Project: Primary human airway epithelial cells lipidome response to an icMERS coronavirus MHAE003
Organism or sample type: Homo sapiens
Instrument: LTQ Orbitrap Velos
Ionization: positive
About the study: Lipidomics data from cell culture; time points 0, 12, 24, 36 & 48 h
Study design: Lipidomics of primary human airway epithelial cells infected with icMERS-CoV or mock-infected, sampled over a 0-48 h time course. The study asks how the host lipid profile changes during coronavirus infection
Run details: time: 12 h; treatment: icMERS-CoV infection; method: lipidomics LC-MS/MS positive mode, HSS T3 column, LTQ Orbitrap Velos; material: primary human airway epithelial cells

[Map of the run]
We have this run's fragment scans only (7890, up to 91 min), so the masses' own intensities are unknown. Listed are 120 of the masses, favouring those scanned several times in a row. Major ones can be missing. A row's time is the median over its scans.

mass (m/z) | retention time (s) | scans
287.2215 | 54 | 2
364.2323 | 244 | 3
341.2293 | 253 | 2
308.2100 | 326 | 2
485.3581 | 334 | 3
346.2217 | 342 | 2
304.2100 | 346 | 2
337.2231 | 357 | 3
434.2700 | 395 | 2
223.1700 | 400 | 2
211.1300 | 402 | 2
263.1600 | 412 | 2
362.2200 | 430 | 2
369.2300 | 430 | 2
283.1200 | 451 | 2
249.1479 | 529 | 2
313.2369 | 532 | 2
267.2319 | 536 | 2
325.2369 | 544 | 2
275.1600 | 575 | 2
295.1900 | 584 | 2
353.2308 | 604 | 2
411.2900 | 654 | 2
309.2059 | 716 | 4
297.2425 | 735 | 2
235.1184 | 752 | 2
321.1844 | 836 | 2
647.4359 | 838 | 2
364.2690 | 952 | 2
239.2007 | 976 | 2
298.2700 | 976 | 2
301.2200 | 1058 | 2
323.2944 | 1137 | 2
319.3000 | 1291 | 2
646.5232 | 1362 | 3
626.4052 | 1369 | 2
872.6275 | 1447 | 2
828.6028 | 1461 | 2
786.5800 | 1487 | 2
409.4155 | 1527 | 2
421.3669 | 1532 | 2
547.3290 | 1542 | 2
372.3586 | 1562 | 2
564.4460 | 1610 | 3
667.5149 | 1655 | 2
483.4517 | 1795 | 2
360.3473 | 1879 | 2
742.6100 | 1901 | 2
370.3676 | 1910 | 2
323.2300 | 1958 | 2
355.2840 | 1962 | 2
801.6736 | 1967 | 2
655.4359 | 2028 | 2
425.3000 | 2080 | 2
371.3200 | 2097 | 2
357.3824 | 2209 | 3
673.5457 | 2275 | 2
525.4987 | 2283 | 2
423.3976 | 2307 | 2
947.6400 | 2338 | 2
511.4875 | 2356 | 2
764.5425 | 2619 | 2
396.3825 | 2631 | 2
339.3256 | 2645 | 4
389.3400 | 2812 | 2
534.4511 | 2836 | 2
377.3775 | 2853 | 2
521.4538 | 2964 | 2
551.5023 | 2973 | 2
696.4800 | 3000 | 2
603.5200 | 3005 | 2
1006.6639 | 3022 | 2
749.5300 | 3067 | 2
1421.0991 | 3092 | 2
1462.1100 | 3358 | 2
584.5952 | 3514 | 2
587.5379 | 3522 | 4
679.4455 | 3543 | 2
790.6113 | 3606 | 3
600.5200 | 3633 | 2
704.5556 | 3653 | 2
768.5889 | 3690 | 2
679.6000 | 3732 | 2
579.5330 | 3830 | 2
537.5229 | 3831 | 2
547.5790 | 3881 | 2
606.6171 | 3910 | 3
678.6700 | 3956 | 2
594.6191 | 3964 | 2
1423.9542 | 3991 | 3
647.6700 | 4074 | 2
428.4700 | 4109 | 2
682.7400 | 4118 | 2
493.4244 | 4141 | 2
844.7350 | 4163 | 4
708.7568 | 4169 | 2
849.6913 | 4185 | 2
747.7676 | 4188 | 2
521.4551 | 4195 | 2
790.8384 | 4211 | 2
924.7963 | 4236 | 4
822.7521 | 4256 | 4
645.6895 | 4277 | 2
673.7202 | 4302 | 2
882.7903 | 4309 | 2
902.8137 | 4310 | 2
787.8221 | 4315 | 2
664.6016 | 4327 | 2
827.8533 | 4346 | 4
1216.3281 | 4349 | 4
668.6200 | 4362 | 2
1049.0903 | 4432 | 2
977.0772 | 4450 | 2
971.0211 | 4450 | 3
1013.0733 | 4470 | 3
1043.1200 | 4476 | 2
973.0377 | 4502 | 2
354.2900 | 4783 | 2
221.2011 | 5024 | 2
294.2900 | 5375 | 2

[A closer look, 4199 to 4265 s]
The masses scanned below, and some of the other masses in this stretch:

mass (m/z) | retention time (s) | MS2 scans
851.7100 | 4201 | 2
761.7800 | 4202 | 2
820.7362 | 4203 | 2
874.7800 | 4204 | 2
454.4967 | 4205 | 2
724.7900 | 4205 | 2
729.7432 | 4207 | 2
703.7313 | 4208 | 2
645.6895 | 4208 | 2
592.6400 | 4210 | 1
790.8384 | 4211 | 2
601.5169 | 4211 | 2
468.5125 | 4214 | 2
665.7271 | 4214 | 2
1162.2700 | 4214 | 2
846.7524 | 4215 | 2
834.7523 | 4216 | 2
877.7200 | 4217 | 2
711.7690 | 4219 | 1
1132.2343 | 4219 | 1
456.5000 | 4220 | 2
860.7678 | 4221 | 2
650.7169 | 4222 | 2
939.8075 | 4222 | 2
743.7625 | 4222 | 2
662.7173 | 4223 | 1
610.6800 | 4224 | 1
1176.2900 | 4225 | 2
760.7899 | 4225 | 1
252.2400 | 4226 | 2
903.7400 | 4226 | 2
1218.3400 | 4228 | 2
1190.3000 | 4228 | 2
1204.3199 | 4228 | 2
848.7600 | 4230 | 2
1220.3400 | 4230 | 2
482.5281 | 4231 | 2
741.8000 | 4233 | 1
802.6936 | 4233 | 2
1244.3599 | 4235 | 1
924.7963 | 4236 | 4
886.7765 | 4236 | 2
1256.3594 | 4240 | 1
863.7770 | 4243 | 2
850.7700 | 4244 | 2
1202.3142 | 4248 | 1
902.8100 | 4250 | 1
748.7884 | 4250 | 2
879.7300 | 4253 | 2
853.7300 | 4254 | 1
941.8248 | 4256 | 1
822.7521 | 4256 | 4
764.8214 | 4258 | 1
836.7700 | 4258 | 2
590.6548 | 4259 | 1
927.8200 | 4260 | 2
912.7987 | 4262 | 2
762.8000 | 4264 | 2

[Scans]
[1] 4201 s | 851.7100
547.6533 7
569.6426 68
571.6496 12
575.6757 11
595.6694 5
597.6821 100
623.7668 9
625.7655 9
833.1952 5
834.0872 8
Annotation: Ion formula C53H96NaO6+; adduct and structure open. This scan alone may not settle the call.

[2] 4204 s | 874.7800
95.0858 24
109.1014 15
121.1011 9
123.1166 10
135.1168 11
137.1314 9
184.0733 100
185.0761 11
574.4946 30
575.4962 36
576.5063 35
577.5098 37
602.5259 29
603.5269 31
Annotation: Small ions: 135.1168 C10H15+, 123.1166 C9H15+, 121.1011 C9H13+, 109.1014 C8H13+, 95.0858 C7H11+. Formula: undetermined. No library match.

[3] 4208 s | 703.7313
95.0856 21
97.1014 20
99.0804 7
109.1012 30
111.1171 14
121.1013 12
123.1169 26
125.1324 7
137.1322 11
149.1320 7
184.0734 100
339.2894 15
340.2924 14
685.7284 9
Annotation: Small ions: 149.1320 C11H17+, 137.1322 C10H17+, 125.1324 C9H17+, 123.1169 C9H15+, 121.1013 C9H13+, 111.1171 C8H15+, 109.1012 C8H13+, 97.1014 C7H13+, 95.0856 C7H11+. Formula: undetermined. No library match.

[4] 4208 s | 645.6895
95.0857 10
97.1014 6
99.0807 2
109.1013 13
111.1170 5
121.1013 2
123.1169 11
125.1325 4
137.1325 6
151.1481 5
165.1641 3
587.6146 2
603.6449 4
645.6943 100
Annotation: Best ion formula, uncertain: C45H89O+. Estimated probability 0.56.
Fragment ions:
95.0857 C7H11+
97.1014 C7H13+
99.0807 C6H11O+
109.1013 C8H13+
111.1170 C8H15+
121.1013 C9H13+
123.1169 C9H15+
125.1325 C9H17+
137.1325 C10H17+
151.1481 C11H19+
165.1641 C12H21+
587.6146 C41H79O+ loss of C4H10
603.6449 C42H83O+ loss of C3H6
645.6943 C45H89O+ (precursor)

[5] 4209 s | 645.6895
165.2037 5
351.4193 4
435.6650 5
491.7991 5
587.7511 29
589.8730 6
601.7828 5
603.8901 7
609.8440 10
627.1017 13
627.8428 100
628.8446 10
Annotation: Reads as inorganic or metal-containing ion. Estimated probability 0.65.

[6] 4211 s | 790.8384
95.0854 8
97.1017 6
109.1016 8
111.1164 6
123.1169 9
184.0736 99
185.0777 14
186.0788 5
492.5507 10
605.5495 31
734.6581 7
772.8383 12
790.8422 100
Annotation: Small ions: 123.1169 C9H15+, 111.1164 C8H15+, 109.1016 C8H13+, 97.1017 C7H13+, 95.0854 C7H11+. Formula: undetermined. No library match.

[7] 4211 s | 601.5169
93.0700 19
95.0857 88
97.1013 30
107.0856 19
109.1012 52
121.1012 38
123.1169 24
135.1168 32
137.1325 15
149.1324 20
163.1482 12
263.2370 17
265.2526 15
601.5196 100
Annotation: Likely formula C39H70O5 ([M+H-H2O]+, ion C39H69O4+). Estimated probability 0.85.
Fragment ions:
93.0700 C7H9+
95.0857 C7H11+
97.1013 C7H13+
107.0856 C8H11+
109.1012 C8H13+
121.1012 C9H13+
123.1169 C9H15+
135.1168 C10H15+
137.1325 C10H17+
149.1324 C11H17+
163.1482 C12H19+
263.2370 C18H31O+
265.2526 C18H33O+
601.5196 C39H69O4+ (precursor)

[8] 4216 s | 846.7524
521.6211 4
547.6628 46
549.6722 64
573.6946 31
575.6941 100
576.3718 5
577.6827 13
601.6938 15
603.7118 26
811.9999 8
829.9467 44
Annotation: Ion formula C53H100NO6+; adduct and structure open. This scan alone may not settle the call.

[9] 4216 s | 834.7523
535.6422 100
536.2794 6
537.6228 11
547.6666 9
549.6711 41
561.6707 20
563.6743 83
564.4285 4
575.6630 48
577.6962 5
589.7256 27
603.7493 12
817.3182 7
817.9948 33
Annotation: Ion formula C52H100NO6+; adduct and structure open. This scan alone may not settle the call.

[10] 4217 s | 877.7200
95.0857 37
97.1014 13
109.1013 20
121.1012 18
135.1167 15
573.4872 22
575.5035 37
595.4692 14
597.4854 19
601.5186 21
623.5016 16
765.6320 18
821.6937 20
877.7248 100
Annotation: Likely formula C55H98O6 ([M+Na]+, ion C55H98NaO6+). Estimated probability 0.94. Class: Glycerolipids.
Fragment ions:
95.0857 C7H11+
97.1014 C7H13+
109.1013 C8H13+
121.1012 C9H13+
135.1167 C10H15+
595.4692 C37H64NaO4+
877.7248 C55H98NaO6+ (precursor)

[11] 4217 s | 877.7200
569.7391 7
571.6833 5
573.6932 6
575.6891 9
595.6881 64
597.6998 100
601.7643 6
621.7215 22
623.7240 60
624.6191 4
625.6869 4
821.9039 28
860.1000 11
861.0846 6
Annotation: Ion formula C55H98NaO6+; adduct and structure open. This scan alone may not settle the call.

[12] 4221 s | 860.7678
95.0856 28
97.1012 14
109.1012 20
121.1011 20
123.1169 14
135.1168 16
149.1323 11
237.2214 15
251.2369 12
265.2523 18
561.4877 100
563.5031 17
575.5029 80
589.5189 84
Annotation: Lipid: TG 51:3 (C54H98O6, [M+NH4]+).
Fragment ions:
95.0856 C7H11+
97.1012 C7H13+
109.1012 C8H13+
121.1011 C9H13+
123.1169 C9H15+
135.1168 C10H15+
149.1323 C11H17+
237.2214 C16H29O+
251.2369 C17H31O+
265.2523 C18H33O+
561.4877 C36H65O4+
563.5031 C36H67O4+
575.5029 C37H67O4+
589.5189 C38H69O4+

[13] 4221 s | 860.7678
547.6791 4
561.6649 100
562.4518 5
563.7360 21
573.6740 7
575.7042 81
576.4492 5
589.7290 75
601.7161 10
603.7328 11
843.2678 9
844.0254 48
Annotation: Ion formula C54H102NO6+; adduct and structure open. This scan alone may not settle the call.

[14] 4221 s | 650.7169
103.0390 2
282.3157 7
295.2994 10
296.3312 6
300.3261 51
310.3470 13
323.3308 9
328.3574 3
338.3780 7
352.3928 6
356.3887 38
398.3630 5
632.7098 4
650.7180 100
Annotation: Candidate ion formulas, none certain: C44H92NO+ 0.79. If right, neutral C44H91NO, [M+H]+. Assuming C44H92NO+: assigned product ions: 632.7098 C44H90N+, 356.3887 C23H50NO+, 352.3928 C24H50N+, 338.3780 C23H48N+, 328.3574 C21H46NO+, 323.3308 C22H43O+, 310.3470 C21H44N+, 300.3261 C19H42NO+, 296.3312 C20H42N+, 295.2994 C20H39O+, 282.3157 C19H40N+. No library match.

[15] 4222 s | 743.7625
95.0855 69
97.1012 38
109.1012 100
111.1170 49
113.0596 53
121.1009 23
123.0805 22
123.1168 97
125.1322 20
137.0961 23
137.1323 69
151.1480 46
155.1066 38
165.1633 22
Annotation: Candidate ion formulas, none certain: C51H99O2+ 0.89. If right, neutral C51H98O2, [M+H]+. Assuming C51H99O2+: assigned product ions: 165.1633 C12H21+, 155.1066 C9H15O2+, 151.1480 C11H19+, 137.1323 C10H17+, 137.0961 C9H13O+, 125.1322 C9H17+, 123.1168 C9H15+, 123.0805 C8H11O+, 121.1009 C9H13+, 113.0596 C6H9O2+, 111.1170 C8H15+, 109.1012 C8H13+, 97.1012 C7H13+, 95.0855 C7H11+. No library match.

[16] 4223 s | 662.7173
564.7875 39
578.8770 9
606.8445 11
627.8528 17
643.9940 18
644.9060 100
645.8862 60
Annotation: Reads as inorganic or metal-containing ion. Estimated probability 0.65.

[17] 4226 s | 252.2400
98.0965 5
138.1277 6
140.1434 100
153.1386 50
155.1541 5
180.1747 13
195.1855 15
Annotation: Likely formula C15H29N3 ([M+H]+, ion C15H30N3+). Estimated probability 0.76.
Fragment ions:
98.0965 C6H12N+
138.1277 C9H16N+
140.1434 C9H18N+
153.1386 C9H17N2+ loss of C6H13N
155.1541 C9H19N2+ loss of C6H11N
180.1747 C12H22N+ loss of C3H8N2
195.1855 C12H23N2+ loss of C3H7N

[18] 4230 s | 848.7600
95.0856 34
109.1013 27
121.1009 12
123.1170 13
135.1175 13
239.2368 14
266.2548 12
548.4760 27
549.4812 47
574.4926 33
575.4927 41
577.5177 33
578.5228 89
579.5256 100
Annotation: Best ion formula, uncertain: C53H100NO6+. The selected precursor is its M+2 isotope peak.

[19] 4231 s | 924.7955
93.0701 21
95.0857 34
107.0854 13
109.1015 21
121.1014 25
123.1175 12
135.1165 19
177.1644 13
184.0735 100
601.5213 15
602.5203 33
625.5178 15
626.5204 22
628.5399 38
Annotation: Small ions: 135.1165 C10H15+, 123.1175 C9H15+, 121.1014 C9H13+, 109.1015 C8H13+, 107.0854 C8H11+, 95.0857 C7H11+, 93.0701 C7H9+. Formula: undetermined. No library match.

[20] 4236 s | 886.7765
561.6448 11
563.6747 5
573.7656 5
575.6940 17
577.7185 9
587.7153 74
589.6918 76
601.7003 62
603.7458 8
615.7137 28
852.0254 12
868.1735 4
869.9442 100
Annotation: Best ion formula, uncertain: C56H102NO6+. The selected precursor is its M+2 isotope peak.

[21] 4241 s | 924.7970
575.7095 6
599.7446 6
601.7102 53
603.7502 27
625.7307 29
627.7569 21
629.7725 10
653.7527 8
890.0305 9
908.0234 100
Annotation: Best ion formula, uncertain: C59H106NO6+. This scan alone may not settle the call.

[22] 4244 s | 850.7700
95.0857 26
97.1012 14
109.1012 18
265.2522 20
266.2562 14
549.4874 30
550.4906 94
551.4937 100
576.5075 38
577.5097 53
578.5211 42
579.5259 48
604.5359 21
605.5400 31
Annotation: Best ion formula, uncertain: C53H102NO6+. The selected precursor is its M+2 isotope peak. Estimated probability 0.63.

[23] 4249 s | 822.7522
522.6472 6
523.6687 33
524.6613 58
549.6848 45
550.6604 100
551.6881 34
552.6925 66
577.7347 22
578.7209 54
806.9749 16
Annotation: Best ion formula, uncertain: C51H100NO6+.

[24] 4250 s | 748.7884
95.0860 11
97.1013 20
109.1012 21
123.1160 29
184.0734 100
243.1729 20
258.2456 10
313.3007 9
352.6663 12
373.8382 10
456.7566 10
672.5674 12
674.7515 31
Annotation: Small ions: 109.1012 C8H13+, 97.1013 C7H13+, 95.0860 C7H11+. Formula: undetermined. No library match.

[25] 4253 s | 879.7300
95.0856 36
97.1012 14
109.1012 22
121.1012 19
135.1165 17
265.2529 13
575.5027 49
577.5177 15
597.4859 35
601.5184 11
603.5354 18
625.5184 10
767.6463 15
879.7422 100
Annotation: Small ions: 135.1165 C10H15+, 121.1012 C9H13+, 109.1012 C8H13+, 97.1012 C7H13+, 95.0856 C7H11+. Formula: undetermined. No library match.

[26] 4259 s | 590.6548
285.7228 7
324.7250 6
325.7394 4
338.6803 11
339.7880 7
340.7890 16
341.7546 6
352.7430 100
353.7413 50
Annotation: Reads as inorganic or metal-containing ion. Estimated probability 0.65.

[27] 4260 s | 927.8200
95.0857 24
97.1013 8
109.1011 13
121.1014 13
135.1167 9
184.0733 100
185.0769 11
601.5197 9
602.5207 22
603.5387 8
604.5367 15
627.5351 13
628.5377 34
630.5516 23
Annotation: Small ions: 135.1167 C10H15+, 121.1014 C9H13+, 109.1011 C8H13+, 97.1013 C7H13+, 95.0857 C7H11+. Formula: undetermined. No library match.

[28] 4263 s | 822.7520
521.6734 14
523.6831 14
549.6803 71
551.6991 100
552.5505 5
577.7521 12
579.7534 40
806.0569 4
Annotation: Ion formula C51H100NO6+; adduct and structure open. This scan alone may not settle the call.

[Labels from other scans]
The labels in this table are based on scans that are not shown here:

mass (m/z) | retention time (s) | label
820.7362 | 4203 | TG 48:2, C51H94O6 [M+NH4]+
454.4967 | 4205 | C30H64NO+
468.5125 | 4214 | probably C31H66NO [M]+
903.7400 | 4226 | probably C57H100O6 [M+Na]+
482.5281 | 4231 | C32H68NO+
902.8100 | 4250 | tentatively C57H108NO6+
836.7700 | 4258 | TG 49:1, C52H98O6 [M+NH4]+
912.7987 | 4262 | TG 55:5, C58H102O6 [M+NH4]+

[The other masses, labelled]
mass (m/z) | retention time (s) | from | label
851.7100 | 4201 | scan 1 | probably C53H96NaO6+
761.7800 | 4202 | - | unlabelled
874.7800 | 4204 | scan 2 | unlabelled
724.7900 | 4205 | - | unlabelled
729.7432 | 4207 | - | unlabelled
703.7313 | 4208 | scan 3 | unlabelled
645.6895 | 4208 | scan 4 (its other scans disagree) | tentatively C45H89O+
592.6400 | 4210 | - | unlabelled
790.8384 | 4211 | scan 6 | unlabelled
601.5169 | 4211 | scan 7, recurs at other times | probably C39H70O5 [M+H-H2O]+ (perhaps background, or a peak's tail)
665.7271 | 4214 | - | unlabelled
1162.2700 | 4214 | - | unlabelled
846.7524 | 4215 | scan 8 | probably C53H100NO6+
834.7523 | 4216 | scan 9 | probably C52H100NO6+
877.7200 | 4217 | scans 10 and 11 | probably C55H98O6 [M+Na]+
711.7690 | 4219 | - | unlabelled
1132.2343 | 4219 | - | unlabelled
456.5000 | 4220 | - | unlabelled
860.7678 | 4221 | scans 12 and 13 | TG 51:3, C54H98O6 [M+NH4]+
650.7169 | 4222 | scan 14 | unlabelled
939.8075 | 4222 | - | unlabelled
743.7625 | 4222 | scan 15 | unlabelled
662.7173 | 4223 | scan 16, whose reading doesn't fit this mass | unlabelled
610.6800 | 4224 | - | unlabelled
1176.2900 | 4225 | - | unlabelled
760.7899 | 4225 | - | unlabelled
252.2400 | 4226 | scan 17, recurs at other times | probably C15H29N3 [M+H]+ (perhaps background, or a peak's tail)
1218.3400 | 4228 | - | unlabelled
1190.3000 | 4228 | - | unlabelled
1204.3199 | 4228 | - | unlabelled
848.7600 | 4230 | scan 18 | perhaps an isotope peak of C53H100NO6+
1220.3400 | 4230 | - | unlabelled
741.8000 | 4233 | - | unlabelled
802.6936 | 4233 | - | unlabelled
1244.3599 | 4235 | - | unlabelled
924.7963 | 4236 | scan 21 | tentatively C59H106NO6+
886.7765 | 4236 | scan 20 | perhaps an isotope peak of C56H102NO6+
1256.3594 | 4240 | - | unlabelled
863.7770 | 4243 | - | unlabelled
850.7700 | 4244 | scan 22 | perhaps an isotope peak of C53H102NO6+
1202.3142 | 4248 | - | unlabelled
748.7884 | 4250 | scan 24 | unlabelled
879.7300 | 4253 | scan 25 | unlabelled
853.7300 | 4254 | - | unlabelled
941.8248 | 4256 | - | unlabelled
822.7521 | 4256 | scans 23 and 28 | tentatively C51H100NO6+
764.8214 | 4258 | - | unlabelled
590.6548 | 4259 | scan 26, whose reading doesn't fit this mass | unlabelled
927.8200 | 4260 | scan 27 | unlabelled
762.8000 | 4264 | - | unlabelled